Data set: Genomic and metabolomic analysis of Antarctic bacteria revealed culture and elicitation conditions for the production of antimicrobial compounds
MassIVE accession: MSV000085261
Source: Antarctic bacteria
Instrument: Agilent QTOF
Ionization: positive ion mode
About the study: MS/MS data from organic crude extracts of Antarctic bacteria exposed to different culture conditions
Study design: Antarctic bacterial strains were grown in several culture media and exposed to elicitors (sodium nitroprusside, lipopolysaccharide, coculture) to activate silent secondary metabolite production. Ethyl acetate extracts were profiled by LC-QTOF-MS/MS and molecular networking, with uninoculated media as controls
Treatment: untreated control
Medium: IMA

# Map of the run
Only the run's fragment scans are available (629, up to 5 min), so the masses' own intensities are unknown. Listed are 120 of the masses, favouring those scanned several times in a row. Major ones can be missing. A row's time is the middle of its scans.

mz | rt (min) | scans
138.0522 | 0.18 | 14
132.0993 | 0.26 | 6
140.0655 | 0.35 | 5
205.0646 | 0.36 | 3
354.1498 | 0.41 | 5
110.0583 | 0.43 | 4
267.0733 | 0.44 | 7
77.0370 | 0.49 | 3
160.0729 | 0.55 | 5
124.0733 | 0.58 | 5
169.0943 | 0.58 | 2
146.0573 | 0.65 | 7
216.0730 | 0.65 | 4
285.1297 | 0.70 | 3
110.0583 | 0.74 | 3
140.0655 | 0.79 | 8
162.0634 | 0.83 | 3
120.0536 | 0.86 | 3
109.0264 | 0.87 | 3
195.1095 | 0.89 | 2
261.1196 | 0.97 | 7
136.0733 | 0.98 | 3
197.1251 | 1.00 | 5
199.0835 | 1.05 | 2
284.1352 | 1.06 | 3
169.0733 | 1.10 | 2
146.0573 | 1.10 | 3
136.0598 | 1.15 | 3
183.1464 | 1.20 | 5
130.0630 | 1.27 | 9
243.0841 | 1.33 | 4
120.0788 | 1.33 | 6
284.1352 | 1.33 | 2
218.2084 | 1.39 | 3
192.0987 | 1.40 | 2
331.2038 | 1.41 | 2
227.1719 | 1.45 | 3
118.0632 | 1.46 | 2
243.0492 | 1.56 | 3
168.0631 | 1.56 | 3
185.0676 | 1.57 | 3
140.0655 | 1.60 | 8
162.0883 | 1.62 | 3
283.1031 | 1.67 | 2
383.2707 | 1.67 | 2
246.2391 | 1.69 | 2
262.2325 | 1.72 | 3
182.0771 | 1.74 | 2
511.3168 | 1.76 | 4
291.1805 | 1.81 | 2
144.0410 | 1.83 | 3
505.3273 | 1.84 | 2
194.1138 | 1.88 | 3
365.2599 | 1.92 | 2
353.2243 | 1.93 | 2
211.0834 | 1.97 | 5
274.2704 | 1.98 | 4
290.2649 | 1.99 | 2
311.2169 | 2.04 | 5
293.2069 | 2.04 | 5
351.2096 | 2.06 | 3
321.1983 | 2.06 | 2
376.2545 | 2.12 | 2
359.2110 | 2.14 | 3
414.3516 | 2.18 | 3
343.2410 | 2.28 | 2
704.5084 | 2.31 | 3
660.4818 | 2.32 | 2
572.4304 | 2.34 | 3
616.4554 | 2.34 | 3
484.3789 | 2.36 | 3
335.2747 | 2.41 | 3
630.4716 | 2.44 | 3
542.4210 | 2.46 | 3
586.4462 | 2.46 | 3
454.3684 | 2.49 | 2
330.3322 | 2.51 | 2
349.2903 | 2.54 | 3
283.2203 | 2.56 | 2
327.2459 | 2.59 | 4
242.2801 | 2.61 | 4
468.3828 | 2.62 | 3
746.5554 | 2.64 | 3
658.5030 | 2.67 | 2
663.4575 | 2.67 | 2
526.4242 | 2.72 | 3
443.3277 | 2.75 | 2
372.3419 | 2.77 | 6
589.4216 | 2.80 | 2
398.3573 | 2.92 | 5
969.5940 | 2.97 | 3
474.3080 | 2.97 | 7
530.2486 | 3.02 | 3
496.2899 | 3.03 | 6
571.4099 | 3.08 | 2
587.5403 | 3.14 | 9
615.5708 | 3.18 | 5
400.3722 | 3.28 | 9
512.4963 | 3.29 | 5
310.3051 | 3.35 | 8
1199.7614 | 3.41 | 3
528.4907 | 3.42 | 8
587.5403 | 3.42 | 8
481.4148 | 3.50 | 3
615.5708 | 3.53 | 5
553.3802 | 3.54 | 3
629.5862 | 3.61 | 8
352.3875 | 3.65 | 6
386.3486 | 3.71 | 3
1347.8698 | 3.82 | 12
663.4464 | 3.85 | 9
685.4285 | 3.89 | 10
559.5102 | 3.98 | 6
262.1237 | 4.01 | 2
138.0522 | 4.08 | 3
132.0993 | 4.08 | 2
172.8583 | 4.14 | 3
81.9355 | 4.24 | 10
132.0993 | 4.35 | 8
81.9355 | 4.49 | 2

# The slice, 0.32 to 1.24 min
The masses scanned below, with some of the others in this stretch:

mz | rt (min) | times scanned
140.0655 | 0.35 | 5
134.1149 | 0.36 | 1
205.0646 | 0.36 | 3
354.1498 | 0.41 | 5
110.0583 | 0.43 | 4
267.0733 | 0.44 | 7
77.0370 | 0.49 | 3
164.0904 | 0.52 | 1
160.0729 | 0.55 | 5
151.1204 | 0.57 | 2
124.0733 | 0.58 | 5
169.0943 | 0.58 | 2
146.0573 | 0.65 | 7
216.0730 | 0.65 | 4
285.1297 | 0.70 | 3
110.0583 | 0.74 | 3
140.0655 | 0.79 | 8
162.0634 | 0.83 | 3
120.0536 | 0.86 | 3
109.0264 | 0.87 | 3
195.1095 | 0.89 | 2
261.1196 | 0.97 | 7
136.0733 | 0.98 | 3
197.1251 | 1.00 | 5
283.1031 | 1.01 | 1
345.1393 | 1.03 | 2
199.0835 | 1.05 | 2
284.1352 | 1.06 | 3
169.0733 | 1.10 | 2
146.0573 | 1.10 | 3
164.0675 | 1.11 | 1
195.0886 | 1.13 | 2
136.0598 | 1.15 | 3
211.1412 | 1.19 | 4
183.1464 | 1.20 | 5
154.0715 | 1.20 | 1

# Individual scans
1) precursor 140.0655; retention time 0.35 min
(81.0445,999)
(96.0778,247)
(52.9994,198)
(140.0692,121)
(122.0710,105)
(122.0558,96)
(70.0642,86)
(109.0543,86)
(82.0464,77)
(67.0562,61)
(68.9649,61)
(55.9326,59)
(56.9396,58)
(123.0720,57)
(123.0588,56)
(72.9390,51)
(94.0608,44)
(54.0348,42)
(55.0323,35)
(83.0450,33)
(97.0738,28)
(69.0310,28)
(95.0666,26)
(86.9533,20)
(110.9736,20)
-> Small ions: 70.0642 C4H8N+. No formula scored well. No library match.

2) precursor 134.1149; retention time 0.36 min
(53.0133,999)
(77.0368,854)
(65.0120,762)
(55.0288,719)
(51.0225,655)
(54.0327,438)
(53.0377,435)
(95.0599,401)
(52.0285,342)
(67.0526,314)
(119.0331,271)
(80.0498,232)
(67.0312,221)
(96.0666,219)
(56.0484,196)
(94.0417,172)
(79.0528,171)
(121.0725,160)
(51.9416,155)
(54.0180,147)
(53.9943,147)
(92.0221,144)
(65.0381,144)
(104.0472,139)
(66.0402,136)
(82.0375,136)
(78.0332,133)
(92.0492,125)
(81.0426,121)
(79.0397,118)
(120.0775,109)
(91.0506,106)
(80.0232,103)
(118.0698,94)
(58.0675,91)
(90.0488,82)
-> No formula scored well. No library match.

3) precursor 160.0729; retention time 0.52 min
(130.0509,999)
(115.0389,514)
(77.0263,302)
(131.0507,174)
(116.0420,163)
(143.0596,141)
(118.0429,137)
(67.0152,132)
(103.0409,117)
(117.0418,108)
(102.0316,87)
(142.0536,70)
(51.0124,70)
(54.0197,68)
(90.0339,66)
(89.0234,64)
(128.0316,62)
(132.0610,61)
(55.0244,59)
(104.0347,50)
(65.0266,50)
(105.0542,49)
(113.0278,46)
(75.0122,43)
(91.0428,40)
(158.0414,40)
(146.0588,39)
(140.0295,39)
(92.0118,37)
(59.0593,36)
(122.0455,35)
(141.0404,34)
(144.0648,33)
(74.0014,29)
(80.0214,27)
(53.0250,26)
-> Ion formula probably C8H11NNaO+. Another ion of the same compound would help confirm this. Some main peaks are unassigned, so the spectrum may be mixed.

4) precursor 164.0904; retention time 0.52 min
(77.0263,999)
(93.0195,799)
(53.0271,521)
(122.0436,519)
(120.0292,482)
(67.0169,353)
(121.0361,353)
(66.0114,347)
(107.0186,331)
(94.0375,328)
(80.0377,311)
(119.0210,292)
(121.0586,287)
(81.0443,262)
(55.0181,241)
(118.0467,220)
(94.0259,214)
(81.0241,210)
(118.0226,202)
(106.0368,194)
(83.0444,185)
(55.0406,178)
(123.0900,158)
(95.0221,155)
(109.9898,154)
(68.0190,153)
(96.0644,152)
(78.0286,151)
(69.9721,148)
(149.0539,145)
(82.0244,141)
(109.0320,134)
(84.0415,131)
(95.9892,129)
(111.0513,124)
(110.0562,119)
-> Ion formula probably C6H14NO4+. Estimated probability 0.66.
Peak assignments:
- 122.0436: C3H8NO4+ loss of C3H6
- 120.0292: C3H6NO4+ loss of C3H8
- 93.0195: C2H5O4+ loss of C4H9N
- 67.0169: C4H3O+
- 55.0181: C3H3O+

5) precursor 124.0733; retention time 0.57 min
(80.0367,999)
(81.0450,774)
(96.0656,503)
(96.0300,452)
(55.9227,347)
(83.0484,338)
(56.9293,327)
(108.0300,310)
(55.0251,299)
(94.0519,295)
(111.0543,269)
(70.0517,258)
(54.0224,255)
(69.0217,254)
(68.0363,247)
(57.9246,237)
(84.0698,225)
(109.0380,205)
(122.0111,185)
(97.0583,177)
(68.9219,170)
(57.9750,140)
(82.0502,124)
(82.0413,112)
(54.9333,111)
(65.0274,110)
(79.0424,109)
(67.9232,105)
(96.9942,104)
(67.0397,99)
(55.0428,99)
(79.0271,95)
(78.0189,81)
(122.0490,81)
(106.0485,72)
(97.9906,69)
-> Small ions: 81.0450 C4H5N2+. No formula scored well. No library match.

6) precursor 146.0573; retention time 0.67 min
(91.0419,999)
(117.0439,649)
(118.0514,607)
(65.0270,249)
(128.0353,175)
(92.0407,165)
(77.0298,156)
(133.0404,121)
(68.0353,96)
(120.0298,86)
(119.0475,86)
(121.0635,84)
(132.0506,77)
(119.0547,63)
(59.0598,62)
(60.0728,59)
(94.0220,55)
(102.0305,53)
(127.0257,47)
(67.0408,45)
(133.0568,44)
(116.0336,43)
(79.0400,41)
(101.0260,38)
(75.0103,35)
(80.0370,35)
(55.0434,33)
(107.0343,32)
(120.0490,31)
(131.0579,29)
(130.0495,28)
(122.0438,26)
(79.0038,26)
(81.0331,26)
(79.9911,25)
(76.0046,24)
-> Ion formula probably C7H9NNaO+. Another ion of the same compound would help confirm this.

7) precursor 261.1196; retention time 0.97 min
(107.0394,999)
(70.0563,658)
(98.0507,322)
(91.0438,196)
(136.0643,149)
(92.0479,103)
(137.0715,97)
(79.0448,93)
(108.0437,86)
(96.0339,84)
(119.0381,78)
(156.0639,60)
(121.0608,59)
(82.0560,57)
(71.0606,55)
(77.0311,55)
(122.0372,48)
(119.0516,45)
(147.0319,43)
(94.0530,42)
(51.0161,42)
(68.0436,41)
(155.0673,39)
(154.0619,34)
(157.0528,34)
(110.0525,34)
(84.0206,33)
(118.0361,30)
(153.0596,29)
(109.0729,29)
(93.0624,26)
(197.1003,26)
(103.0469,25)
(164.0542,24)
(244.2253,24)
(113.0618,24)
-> Composition C14H17N2O3+; not identified further. A better scan would help confirm this. Some main peaks are unassigned, so the spectrum may be mixed.

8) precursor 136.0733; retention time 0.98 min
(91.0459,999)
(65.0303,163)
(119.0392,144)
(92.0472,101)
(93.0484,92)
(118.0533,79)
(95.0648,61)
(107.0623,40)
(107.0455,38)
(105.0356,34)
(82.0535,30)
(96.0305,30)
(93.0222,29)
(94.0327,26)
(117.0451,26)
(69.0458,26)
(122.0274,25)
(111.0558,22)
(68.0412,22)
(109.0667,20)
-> Composition C6H11NNaO+; not identified further. Another ion of the same compound would help confirm this. Some main peaks are unassigned, so the spectrum may be mixed.

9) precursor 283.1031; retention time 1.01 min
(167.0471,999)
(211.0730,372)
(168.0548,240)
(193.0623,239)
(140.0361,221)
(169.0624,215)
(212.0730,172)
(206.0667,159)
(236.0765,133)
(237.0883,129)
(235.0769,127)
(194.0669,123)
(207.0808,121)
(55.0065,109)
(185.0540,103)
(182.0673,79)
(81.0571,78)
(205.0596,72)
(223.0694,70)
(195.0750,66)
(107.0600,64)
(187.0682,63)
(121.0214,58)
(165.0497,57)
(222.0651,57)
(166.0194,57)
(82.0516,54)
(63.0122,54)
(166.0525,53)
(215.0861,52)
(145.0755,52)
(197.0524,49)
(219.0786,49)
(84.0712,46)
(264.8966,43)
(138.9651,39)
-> Tentatively cyclo(Phe-4-Hyp), O=C1C(Cc2ccccc2)N=C(O)C2CC(O)CN12 (C14H16N2O3, [M+Na]+). Another ion of the same compound would help confirm this. Estimated probability 0.57.
Peak assignments:
- 169.0624: C10H10NaO+ loss of C4H6N2O2
- 145.0755: C9H9N2+ loss of C5H7NaO3
- 107.0600: C6H7N2+ loss of C8H9NaO3

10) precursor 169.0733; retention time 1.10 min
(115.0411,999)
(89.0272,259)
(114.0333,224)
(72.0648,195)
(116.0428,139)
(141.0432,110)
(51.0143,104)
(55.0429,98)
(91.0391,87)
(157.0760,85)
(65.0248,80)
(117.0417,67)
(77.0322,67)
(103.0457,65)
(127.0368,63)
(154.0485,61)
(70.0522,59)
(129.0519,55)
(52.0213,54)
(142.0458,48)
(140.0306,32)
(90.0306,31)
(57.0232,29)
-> Tentatively Dimethylbenzimidazole, Cc1cc2nc[nH]c2cc1C (C9H10N2, [M+Na]+). Estimated probability 0.66. Likely class: Benzimidazoles. Another ion of the same compound would help confirm this.
Peak assignments:
- 141.0432: C7H6N2Na+ loss of C2H4
- 117.0417: C5H6N2Na+ loss of C4H4

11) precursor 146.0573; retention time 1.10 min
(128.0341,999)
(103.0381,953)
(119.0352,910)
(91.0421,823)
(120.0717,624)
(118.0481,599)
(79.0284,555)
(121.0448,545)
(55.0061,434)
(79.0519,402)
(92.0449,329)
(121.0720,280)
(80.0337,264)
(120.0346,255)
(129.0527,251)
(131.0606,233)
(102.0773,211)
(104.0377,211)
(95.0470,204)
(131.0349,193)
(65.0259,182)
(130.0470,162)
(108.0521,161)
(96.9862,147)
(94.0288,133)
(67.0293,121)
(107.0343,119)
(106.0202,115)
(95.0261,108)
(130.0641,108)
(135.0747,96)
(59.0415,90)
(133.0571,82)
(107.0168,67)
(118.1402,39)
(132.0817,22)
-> Small ions: 103.0381 C4H7O3+, 67.0293 C3H3N2+. No formula scored well. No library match.

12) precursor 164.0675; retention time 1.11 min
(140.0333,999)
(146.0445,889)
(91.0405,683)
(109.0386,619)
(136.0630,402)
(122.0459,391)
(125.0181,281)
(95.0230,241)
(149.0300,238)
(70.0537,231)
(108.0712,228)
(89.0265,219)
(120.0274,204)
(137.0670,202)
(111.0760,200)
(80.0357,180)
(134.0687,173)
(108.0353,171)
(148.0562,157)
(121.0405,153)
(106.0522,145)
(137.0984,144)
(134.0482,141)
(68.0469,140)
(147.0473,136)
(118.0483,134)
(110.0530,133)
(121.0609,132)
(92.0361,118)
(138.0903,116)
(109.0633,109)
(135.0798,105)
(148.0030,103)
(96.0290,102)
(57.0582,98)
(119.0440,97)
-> Precursor loses HNCO to 121.0609. No formula scored well. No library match.

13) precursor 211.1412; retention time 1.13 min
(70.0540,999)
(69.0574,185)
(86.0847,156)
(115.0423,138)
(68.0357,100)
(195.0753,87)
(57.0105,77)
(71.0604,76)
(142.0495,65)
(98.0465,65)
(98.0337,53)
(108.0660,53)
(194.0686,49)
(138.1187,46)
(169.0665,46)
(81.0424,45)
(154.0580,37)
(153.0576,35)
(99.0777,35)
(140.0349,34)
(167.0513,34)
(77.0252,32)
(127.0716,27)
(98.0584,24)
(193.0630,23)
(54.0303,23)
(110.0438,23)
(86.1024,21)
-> Ion formula probably C11H19N2O2+. A better scan would help confirm this.

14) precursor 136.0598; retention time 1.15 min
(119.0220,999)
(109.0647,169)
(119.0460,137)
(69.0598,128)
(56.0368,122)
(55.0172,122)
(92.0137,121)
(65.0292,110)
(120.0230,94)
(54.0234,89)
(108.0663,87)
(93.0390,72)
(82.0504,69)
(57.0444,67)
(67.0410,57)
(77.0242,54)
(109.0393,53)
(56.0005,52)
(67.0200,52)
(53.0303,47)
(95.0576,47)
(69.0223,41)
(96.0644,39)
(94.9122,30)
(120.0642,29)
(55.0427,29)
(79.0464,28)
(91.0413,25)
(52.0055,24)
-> Ion formula probably C5H6N5+. A better scan would help confirm this.

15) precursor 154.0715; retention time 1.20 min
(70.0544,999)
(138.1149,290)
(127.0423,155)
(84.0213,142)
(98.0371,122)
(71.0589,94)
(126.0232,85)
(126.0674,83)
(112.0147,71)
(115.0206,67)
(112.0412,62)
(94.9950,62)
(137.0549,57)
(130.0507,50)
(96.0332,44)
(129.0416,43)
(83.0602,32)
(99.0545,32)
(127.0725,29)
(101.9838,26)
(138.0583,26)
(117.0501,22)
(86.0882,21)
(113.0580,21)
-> Ion formula probably C5H8N5O+. Another ion of the same compound would help confirm this.

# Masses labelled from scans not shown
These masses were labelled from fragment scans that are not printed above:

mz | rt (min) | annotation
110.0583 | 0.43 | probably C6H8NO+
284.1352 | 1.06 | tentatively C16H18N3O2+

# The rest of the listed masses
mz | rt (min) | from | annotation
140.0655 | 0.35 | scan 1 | unlabelled
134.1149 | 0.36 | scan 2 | unlabelled
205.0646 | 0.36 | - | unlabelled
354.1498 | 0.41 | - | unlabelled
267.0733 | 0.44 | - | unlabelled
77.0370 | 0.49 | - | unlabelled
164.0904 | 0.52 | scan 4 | tentatively C6H14NO4+
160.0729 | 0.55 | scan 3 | tentatively C8H11NNaO+ (the spectrum may be mixed)
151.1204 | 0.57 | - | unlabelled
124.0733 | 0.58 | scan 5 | unlabelled
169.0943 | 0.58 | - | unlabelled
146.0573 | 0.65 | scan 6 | tentatively C7H9NNaO+
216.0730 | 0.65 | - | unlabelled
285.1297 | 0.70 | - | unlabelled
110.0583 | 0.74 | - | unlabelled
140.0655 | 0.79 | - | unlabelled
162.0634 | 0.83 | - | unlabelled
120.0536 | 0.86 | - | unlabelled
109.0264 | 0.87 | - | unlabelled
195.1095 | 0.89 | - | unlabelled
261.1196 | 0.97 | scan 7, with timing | probably [M+H]+ of the molecule that gives 283.1031 (tentatively cyclo(Phe-4-Hyp))
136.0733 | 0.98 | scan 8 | probably C6H11NNaO+ (the spectrum may be mixed)
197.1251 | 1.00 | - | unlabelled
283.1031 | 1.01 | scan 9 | tentatively cyclo(Phe-4-Hyp), C14H16N2O3 [M+Na]+
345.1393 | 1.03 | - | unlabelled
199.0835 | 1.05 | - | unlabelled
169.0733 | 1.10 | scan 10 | tentatively Dimethylbenzimidazole, C9H10N2 [M+Na]+
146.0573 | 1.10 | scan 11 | unlabelled
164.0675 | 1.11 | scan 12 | unlabelled
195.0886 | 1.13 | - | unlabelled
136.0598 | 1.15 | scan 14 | tentatively C5H6N5+
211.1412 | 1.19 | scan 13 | tentatively C11H19N2O2+
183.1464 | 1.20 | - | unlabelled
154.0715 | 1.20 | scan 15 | tentatively C5H8N5O+

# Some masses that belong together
- At 1.01 min, 2 masses probably come from one molecule, tentatively cyclo(Phe-4-Hyp) (C14H16N2O3): 283.1031 [M+Na]+ and 261.1196 [M+H]+.